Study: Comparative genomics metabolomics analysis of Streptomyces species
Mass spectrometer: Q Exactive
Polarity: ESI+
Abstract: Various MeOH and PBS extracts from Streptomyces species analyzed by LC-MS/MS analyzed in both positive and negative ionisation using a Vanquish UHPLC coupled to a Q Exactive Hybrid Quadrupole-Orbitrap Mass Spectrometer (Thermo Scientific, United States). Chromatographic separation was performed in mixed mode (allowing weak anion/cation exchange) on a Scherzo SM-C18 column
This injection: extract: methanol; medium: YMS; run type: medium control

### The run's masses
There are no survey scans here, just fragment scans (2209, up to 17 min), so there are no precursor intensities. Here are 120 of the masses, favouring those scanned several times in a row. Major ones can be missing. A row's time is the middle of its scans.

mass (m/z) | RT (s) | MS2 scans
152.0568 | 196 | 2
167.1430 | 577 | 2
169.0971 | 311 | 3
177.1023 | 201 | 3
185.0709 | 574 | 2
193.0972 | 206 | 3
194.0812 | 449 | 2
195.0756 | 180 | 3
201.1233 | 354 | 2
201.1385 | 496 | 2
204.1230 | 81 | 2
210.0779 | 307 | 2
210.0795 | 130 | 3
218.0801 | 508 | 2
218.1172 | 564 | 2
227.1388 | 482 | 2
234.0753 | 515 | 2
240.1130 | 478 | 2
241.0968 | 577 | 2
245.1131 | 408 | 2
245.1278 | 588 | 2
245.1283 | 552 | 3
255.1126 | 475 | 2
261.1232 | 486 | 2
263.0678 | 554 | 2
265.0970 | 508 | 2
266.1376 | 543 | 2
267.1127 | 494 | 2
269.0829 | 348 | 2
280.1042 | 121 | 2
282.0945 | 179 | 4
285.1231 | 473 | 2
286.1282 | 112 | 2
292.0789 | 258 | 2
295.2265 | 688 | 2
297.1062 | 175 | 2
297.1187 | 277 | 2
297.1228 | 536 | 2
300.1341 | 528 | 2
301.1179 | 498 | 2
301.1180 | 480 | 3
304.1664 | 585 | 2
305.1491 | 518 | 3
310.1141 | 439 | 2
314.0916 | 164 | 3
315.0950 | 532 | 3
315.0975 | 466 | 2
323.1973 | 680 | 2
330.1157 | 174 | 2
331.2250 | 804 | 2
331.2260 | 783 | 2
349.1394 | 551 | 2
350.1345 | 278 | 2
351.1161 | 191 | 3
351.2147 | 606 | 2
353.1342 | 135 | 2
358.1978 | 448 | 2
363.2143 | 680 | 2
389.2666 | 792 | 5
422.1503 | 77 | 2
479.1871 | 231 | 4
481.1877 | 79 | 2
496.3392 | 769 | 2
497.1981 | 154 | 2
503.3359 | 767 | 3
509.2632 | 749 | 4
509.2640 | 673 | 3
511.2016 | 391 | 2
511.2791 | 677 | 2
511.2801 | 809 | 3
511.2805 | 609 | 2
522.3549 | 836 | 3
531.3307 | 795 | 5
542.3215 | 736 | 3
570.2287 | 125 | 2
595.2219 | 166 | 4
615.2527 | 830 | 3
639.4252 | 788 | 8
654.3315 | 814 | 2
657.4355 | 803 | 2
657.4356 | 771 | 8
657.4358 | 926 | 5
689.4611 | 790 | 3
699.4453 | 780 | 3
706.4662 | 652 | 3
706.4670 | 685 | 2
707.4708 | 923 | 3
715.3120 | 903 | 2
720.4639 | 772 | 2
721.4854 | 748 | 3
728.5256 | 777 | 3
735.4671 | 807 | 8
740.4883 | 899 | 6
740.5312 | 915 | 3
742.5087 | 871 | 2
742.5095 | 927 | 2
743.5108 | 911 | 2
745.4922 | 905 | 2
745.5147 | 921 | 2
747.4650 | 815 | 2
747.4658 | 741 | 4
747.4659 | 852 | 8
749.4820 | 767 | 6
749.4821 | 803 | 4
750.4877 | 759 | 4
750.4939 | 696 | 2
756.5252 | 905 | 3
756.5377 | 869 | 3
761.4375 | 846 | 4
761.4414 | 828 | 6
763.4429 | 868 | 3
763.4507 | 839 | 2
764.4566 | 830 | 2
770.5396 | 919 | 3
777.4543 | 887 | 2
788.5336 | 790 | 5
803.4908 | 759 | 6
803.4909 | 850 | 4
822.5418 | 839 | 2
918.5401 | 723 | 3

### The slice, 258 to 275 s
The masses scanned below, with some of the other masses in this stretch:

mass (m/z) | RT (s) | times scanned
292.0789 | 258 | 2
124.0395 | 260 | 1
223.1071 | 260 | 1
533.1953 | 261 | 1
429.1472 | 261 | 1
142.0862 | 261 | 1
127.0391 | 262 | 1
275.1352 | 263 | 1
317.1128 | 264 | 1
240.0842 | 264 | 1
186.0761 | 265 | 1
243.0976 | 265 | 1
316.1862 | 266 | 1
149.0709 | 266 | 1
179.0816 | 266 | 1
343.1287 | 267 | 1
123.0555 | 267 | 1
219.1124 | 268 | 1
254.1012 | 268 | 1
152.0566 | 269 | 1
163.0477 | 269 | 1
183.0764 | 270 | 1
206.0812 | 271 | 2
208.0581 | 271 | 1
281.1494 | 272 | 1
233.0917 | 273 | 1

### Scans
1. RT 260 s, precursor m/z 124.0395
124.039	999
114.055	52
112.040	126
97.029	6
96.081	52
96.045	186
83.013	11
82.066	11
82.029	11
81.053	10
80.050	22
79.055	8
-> Likely formula C6H5NO2 ([M+H]+, ion C6H6NO2+). Confidence 0.77.
Assigned peaks:
  m/z 80.050 C5H6N+ (loss of CO2)
  m/z 82.029 C4H4NO+ (loss of C2H2O)
  m/z 83.013 C4H3O2+ (loss of C2H3N)
  m/z 96.045 C5H6NO+ (loss of CO)
  m/z 124.039 C6H6NO2+ (precursor)

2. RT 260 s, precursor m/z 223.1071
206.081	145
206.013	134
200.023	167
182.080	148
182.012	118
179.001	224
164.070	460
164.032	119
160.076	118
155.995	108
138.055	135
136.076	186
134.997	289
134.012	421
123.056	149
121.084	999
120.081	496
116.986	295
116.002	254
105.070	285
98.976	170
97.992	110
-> Tentative composition C11H15N2O3+. A better scan would help confirm this. Some main peaks are unassigned, so the spectrum may be mixed.

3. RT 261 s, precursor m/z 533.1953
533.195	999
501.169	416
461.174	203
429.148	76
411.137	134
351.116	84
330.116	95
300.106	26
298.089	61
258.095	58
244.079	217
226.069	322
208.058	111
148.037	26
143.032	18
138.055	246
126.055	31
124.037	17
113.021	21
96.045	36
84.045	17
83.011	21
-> Likely formula C20H34N2O13 ([M+Na]+, ion C20H34N2NaO13+). Confidence 0.99. Likely class: Organooxygen compounds.
Assigned peaks:
  m/z 83.011 C2H4NaO2+
  m/z 96.045 C5H6NO+
  m/z 113.021 C3H6NaO3+
  m/z 126.055 C6H8NO2+
  m/z 138.055 C7H8NO2+
  m/z 143.032 C4H8NaO4+
  m/z 148.037 C6H7NNaO2+
  m/z 208.058 C8H11NNaO4+
  m/z 226.069 C8H13NNaO5+
  m/z 244.079 C8H15NNaO6+
  m/z 258.095 C9H17NNaO6+
  m/z 300.106 C11H19NNaO7+
  m/z 330.116 C12H21NNaO8+
  m/z 351.116 C14H20N2NaO7+
  m/z 411.137 C16H24N2NaO9+
  m/z 429.148 C16H26N2NaO10+
  m/z 461.174 C17H30N2NaO11+ (loss of C3H4O2)
  m/z 501.169 C19H30N2NaO12+ (loss of CH4O)
  m/z 533.195 C20H34N2NaO13+ (precursor)
Possible structures for C20H34N2O13 [M+Na]+ (probability):
  COC1OC(CO)C(OC2OC(CO)C(O)C(O)C2NC(C)=O)C(OC(C)C(=O)O)C1NC(C)=O (in silico) 0.18
  none of these 0.82

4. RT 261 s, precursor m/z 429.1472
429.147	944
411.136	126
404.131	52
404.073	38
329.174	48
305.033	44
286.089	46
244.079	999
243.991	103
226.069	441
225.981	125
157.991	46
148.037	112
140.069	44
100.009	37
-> Likely formula C16H26N2O10 ([M+Na]+, ion C16H26N2NaO10+). Confidence 0.91. Likely class: Organooxygen compounds.
Assigned peaks:
  m/z 140.069 C5H11NNaO2+
  m/z 148.037 C6H7NNaO2+
  m/z 226.069 C8H13NNaO5+
  m/z 244.079 C8H15NNaO6+
  m/z 429.147 C16H26N2NaO10+ (precursor)
Possible structures for C16H26N2O10 [M+Na]+ (probability):
  CC(=O)NC1C(OC2C(CO)OC3OC(C)=NC3C2O)OC(CO)C(O)C1O 0.25
  CC(=O)NC1C(OC2C3COC(O3)C(NC(C)=O)C2O)OC(CO)C(O)C1O 0.04
  none of these 0.71

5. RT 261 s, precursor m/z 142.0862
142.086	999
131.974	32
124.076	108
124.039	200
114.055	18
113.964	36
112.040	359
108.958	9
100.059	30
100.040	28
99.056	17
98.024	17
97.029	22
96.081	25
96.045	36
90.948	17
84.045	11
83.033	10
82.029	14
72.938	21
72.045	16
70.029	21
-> Likely formula C7H11NO2 ([M+H]+, ion C7H12NO2+). Confidence 0.83.
Assigned peaks:
  m/z 70.029 C3H4NO+ (loss of C4H8O)
  m/z 72.045 C3H6NO+ (loss of C4H6O)
  m/z 96.045 C5H6NO+ (loss of C2H6O)
  m/z 96.081 C6H10N+ (loss of CH2O2)
  m/z 97.029 C5H5O2+ (loss of C2H7N)
  m/z 98.024 C4H4NO2+ (loss of C3H8)
  m/z 100.040 C4H6NO2+ (loss of C3H6)
  m/z 112.040 C5H6NO2+ (loss of C2H6)
  m/z 114.055 C5H8NO2+ (loss of C2H4)
  m/z 124.076 C7H10NO+ (loss of H2O)
  m/z 142.086 C7H12NO2+ (precursor)

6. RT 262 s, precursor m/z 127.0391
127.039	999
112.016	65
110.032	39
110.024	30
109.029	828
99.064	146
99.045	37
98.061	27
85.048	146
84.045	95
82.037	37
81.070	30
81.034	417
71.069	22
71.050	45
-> The ion is C6H7O3+. Confidence 1.00.
Assigned peaks:
  m/z 71.050 C4H7O+ (loss of C2O2)
  m/z 81.034 C5H5O+ (loss of CH2O2)
  m/z 99.045 C5H7O2+ (loss of CO)
  m/z 109.029 C6H5O2+ (loss of H2O)
  m/z 127.039 C6H7O3+ (precursor)

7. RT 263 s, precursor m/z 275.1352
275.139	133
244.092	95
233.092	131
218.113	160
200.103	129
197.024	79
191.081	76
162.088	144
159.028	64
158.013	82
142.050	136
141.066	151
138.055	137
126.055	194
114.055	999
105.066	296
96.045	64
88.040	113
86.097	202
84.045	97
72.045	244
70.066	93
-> Likely formula C10H18N4O5 ([M+H]+, ion C10H19N4O5+). Confidence 0.93.
Assigned peaks:
  m/z 70.066 C4H8N+
  m/z 72.045 C3H6NO+
  m/z 84.045 C4H6NO+
  m/z 86.097 C5H12N+
  m/z 88.040 C3H6NO2+
  m/z 96.045 C5H6NO+
  m/z 105.066 C3H9N2O2+
  m/z 114.055 C5H8NO2+
  m/z 126.055 C6H8NO2+
  m/z 138.055 C7H8NO2+
  m/z 141.066 C6H9N2O2+
  m/z 142.050 C6H8NO3+
  m/z 162.088 C5H12N3O3+
  m/z 200.103 C8H14N3O3+ (loss of C2H5NO2)
  m/z 218.113 C8H16N3O4+ (loss of C2H3NO)
  m/z 244.092 C9H14N3O5+ (loss of CH5N)

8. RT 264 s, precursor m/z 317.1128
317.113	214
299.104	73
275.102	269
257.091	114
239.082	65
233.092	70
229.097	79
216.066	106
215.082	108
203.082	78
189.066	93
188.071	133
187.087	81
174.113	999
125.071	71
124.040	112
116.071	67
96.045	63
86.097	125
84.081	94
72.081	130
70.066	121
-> Tentative composition C16H17N2O5+.

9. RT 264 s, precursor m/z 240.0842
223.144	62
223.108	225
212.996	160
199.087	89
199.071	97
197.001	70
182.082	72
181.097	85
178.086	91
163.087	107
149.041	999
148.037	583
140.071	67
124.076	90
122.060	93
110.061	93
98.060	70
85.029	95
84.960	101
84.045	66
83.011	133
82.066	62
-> Tentative composition C9H15NNaO5+. This ion alone may not settle the call.

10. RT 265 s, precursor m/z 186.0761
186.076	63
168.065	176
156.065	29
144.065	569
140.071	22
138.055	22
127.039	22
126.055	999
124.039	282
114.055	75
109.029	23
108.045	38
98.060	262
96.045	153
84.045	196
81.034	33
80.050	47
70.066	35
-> The ion is C8H12NO4+. Confidence 1.00.
Assigned peaks:
  m/z 80.050 C5H6N+
  m/z 84.045 C4H6NO+
  m/z 96.045 C5H6NO+ (loss of C3H6O3)
  m/z 98.060 C5H8NO+ (loss of C3H4O3)
  m/z 114.055 C5H8NO2+ (loss of C3H4O2)
  m/z 124.039 C6H6NO2+ (loss of C2H6O2)
  m/z 126.055 C6H8NO2+ (loss of C2H4O2)
  m/z 144.065 C6H10NO3+ (loss of C2H2O)
  m/z 168.065 C8H10NO3+ (loss of H2O)
  m/z 186.076 C8H12NO4+ (precursor)

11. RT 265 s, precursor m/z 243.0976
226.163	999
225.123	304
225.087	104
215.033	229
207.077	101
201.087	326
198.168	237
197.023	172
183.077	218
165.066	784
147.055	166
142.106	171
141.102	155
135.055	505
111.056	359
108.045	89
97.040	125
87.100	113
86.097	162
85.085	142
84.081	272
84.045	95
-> Tentative composition C10H15N2O5+. This ion alone may not settle the call. Confidence 0.79.
Assigned peaks:
  m/z 84.045 C4H6NO+
  m/z 84.081 C5H10N+
  m/z 86.097 C5H12N+
  m/z 97.040 C4H5N2O+
  m/z 108.045 C6H6NO+
  m/z 111.056 C5H7N2O+
  m/z 135.055 C7H7N2O+
  m/z 141.102 C7H13N2O+
  m/z 147.055 C8H7N2O+
  m/z 165.066 C8H9N2O2+ (loss of C2H6O3)
  m/z 183.077 C8H11N2O3+ (loss of C2H4O2)
  m/z 201.087 C8H13N2O4+ (loss of C2H2O)
  m/z 207.077 C10H11N2O3+ (loss of 2 H2O)
  m/z 225.087 C10H13N2O4+ (loss of H2O)

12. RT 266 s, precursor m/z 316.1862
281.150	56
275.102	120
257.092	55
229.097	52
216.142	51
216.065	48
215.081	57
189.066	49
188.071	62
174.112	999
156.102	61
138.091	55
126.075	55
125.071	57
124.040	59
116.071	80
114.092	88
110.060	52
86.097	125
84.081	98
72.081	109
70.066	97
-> Likely formula C14H25N3O5 ([M+H]+, ion C14H26N3O5+). Confidence 0.83. Likely class: Carboxylic acids and derivatives.
Assigned peaks:
  m/z 70.066 C4H8N+
  m/z 72.081 C4H10N+
  m/z 84.081 C5H10N+
  m/z 86.097 C5H12N+
  m/z 110.060 C6H8NO+
  m/z 114.092 C6H12NO+
  m/z 116.071 C5H10NO2+
  m/z 124.040 C6H6NO2+
  m/z 125.071 C6H9N2O+
  m/z 138.091 C8H12NO+
  m/z 156.102 C8H14NO2+
  m/z 174.112 C8H16NO3+
  m/z 188.071 C11H10NO2+
  m/z 281.150 C14H21N2O4+ (loss of H2O + NH3)

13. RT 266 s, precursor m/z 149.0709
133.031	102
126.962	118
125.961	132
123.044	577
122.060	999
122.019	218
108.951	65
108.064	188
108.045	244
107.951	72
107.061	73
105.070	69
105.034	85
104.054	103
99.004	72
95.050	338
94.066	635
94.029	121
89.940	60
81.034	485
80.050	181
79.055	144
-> The ion is C8H9N2O+. Confidence 0.99.
Assigned peaks:
  m/z 79.055 C6H7+ (loss of C2H2N2O)
  m/z 80.050 C5H6N+ (loss of C3H3NO)
  m/z 81.034 C5H5O+ (loss of C3H4N2)
  m/z 94.029 C5H4NO+ (loss of C3H5N)
  m/z 94.066 C6H8N+ (loss of C2HNO)
  m/z 95.050 C6H7O+ (loss of C2H2N2)
  m/z 105.034 C7H5O+ (loss of CH4N2)
  m/z 107.061 C6H7N2+ (loss of C2H2O)
  m/z 108.045 C6H6NO+ (loss of C2H3N)
  m/z 122.060 C7H8NO+ (loss of HCN)

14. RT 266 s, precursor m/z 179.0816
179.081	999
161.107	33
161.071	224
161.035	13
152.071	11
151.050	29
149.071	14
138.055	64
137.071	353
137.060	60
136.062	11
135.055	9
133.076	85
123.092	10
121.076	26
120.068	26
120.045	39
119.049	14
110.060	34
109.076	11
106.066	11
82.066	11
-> The ion is C9H11N2O2+. Confidence 1.00.
Assigned peaks:
  m/z 110.060 C6H8NO+ (loss of C3H3NO)
  m/z 119.049 C8H7O+ (loss of CH4N2O)
  m/z 120.045 C7H6NO+ (loss of C2H5NO)
  m/z 121.076 C7H9N2+ (loss of C2H2O2)
  m/z 133.076 C8H9N2+ (loss of CH2O2)
  m/z 137.060 C8H9O2+ (loss of CH2N2)
  m/z 137.071 C7H9N2O+ (loss of C2H2O)
  m/z 138.055 C7H8NO2+ (loss of C2H3N)
  m/z 151.050 C7H7N2O2+ (loss of C2H4)
  m/z 161.071 C9H9N2O+ (loss of H2O)
  m/z 179.081 C9H11N2O2+ (precursor)

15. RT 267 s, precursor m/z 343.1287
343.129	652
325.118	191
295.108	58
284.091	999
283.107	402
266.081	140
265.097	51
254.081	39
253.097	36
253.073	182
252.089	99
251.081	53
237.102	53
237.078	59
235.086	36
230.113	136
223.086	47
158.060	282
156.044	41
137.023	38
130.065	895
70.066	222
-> Tentative composition C18H19N2O5+. Confidence 0.88.
Assigned peaks:
  m/z 70.066 C4H8N+
  m/z 130.065 C9H8N+
  m/z 156.044 C10H6NO+
  m/z 158.060 C10H8NO+
  m/z 223.086 C14H11N2O+
  m/z 237.102 C15H13N2O+
  m/z 253.073 C15H11NO3+•
  m/z 266.081 C16H12NO3+ (loss of C2H7NO2)
  m/z 283.107 C16H15N2O3+ (loss of C2H4O2)
  m/z 284.091 C16H14NO4+ (loss of C2H5NO)
  m/z 295.108 C17H15N2O3+ (loss of CH4O2)
  m/z 325.118 C18H17N2O4+ (loss of H2O)
  m/z 343.129 C18H19N2O5+ (precursor)

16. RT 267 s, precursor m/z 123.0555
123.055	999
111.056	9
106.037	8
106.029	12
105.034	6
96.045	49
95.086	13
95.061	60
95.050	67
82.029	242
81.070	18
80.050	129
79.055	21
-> The ion is C6H7N2O+. Confidence 1.00.
Assigned peaks:
  m/z 80.050 C5H6N+ (loss of HNCO)
  m/z 82.029 C4H4NO+ (loss of C2H3N)
  m/z 95.061 C5H7N2+ (loss of CO)
  m/z 96.045 C5H6NO+ (loss of HCN)
  m/z 106.029 C6H4NO+ (loss of NH3)
  m/z 123.055 C6H7N2O+ (precursor)

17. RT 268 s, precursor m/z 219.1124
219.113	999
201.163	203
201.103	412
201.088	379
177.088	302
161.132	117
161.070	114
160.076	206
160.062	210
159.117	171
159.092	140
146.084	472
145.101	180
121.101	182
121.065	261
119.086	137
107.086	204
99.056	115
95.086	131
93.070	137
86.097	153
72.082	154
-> Neutral losses: H2O to 201.103, C2H4O2 to 159.092. Low-mass fragments fit 160.062 C7H6N5+, 159.092 C10H11N2+, 145.101 C11H13+, 121.101 C9H13+, 121.065 C8H9O+, 119.086 C9H11+, 107.086 C8H11+, 99.056 C4H7N2O+, 95.086 C7H11+, 93.070 C7H9+, 86.097 C5H12N+. Often a marker: 159.092 (tryptophan immonium), 86.097 (leucine or isoleucine immonium); isomers are possible. No confident formula. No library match.

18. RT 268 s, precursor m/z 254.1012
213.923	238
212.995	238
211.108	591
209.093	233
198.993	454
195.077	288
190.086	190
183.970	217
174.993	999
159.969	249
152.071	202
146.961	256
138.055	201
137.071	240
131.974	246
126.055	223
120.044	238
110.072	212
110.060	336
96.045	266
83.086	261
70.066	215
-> Neutral losses: CH2O2 + H2O to 190.086. Low-mass fragments fit 152.071 C8H10NO2+, 138.055 C7H8NO2+, 137.071 C7H9N2O+, 126.055 C6H8NO2+, 110.072 C5H8N3+, 110.060 C6H8NO+, 96.045 C5H6NO+, 83.086 C6H11+. Often a marker: 110.072 (histidine immonium); isomers are possible. No confident formula. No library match.

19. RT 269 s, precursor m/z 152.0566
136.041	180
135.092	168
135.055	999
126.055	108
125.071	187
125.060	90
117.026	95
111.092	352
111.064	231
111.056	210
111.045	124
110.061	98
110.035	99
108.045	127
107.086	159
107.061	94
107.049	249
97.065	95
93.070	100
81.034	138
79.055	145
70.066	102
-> Tentative composition C5H6N5O+. Some main peaks are unassigned, so the spectrum may be mixed.

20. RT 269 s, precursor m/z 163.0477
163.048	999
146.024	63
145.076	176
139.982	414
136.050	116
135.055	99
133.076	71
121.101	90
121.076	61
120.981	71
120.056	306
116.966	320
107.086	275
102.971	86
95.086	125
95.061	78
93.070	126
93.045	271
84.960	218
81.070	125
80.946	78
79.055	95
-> The ion is C6H8N2NaO2+. This ion alone may not settle the call.

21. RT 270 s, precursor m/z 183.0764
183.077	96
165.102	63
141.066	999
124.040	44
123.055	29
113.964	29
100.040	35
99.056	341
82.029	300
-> The ion is C8H11N2O3+. Confidence 0.99.
Assigned peaks:
  m/z 82.029 C4H4NO+
  m/z 99.056 C4H7N2O+ (loss of C4H4O2)
  m/z 124.040 C6H6NO2+ (loss of C2H5NO)
  m/z 141.066 C6H9N2O2+ (loss of C2H2O)
  m/z 183.077 C8H11N2O3+ (precursor)

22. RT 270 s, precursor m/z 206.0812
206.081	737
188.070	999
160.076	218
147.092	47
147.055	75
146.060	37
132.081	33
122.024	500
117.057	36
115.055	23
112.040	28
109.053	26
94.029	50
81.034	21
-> Likely formula C11H11NO3 ([M+H]+, ion C11H12NO3+). Confidence 0.92.
Assigned peaks:
  m/z 94.029 C5H4NO+
  m/z 122.024 C6H4NO2+ (loss of C5H8O)
  m/z 160.076 C10H10NO+ (loss of CH2O2)
  m/z 188.070 C11H10NO2+ (loss of H2O)
  m/z 206.081 C11H12NO3+ (precursor)
Possible structures for C11H11NO3 [M+H]+ (probability):
  C#CCCC(=O)Nc1c(O)cccc1O (in silico) 0.14
  3-[(4-hydroxyanilino)methylidene]oxolan-2-one, O=C1OCCC1=CNc1ccc(O)cc1 0.05
  none of these 0.81

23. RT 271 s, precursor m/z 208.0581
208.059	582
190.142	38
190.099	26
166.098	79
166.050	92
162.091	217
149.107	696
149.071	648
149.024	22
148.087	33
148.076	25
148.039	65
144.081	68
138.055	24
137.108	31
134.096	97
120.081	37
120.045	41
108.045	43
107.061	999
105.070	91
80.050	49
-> The ion is C8H11NNaO4+. This ion alone may not settle the call. Some main peaks are unassigned, so the spectrum may be mixed.

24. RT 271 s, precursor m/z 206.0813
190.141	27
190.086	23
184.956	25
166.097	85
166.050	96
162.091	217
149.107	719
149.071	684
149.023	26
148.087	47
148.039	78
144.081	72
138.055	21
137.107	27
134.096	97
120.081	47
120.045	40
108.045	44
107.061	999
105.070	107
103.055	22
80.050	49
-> Tentative composition C11H12NO3+. A better scan would help confirm this. Some main peaks are unassigned, so the spectrum may be mixed.

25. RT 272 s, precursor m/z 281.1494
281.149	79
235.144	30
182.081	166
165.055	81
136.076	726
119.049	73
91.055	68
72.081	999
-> [M+H]+ of C14H20N2O4; probably Val-Tyr, CC(C)C(N)C(=O)NC(Cc1ccc(O)cc1)C(=O)O or a near isomer. Confidence 0.86. Likely class: Carboxylic acids and derivatives.
Assigned peaks:
  m/z 72.081 C4H10N+
  m/z 91.055 C7H7+
  m/z 119.049 C8H7O+
  m/z 136.076 C8H10NO+
  m/z 165.055 C9H9O3+
  m/z 182.081 C9H12NO3+ (loss of C5H9NO)
  m/z 281.149 C14H21N2O4+ (precursor)

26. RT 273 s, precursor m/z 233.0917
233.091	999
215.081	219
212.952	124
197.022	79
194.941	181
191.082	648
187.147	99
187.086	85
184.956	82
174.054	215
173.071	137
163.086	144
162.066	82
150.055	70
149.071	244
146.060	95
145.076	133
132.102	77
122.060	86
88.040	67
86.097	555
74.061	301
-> The ion is C12H13N2O3+. Confidence 0.99.
Assigned peaks:
  m/z 74.061 C3H8NO+
  m/z 88.040 C3H6NO2+
  m/z 122.060 C7H8NO+
  m/z 145.076 C9H9N2+ (loss of C3H4O3)
  m/z 146.060 C9H8NO+ (loss of C3H5NO2)
  m/z 149.071 C8H9N2O+ (loss of C4H4O2)
  m/z 150.055 C8H8NO2+ (loss of C4H5NO)
  m/z 163.086 C9H11N2O+ (loss of C3H2O2)
  m/z 173.071 C10H9N2O+ (loss of C2H4O2)
  m/z 174.054 C10H8NO2+ (loss of C2H5NO)
  m/z 187.086 C11H11N2O+ (loss of CH2O2)
  m/z 191.082 C10H11N2O2+ (loss of C2H2O)
  m/z 233.091 C12H13N2O3+ (precursor)

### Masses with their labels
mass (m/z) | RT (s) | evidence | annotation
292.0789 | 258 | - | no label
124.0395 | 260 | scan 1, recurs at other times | probably C6H5NO2 [M+H]+ (perhaps background, or a peak's tail)
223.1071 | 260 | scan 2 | tentatively C11H15N2O3+ (the spectrum may be mixed)
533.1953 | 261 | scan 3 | probably C20H34N2O13 [M+Na]+
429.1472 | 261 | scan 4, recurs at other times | probably C16H26N2O10 [M+Na]+ (perhaps background, or a peak's tail)
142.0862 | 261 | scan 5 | probably C7H11NO2 [M+H]+
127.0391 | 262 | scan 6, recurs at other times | C6H7O3+ (perhaps background, or a peak's tail)
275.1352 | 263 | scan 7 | probably C10H18N4O5 [M+H]+
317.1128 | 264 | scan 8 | tentatively C16H17N2O5+
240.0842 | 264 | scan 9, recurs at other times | tentatively C9H15NNaO5+ (perhaps background, or a peak's tail)
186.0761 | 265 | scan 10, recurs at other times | C8H12NO4+ (perhaps background, or a peak's tail)
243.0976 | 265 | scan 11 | tentatively C10H15N2O5+
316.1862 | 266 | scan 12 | probably C14H25N3O5 [M+H]+
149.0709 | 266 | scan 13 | C8H9N2O+
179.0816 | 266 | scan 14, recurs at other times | C9H11N2O2+ (perhaps background, or a peak's tail)
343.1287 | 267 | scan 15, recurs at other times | tentatively C18H19N2O5+ (perhaps background, or a peak's tail)
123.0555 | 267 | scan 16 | C6H7N2O+
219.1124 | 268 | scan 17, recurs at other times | no label (perhaps background, or a peak's tail)
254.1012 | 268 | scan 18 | no label
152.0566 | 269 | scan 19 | tentatively C5H6N5O+ (the spectrum may be mixed)
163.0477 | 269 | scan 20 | probably C6H8N2NaO2+
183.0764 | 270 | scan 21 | C8H11N2O3+
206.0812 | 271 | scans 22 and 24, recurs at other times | probably C11H11NO3 [M+H]+ (perhaps background, or a peak's tail)
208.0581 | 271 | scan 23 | probably C8H11NNaO4+ (the spectrum may be mixed)
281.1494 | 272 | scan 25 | likely Val-Tyr or an isomer, C14H20N2O4 [M+H]+
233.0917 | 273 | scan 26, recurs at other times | C12H13N2O3+ (perhaps background, or a peak's tail)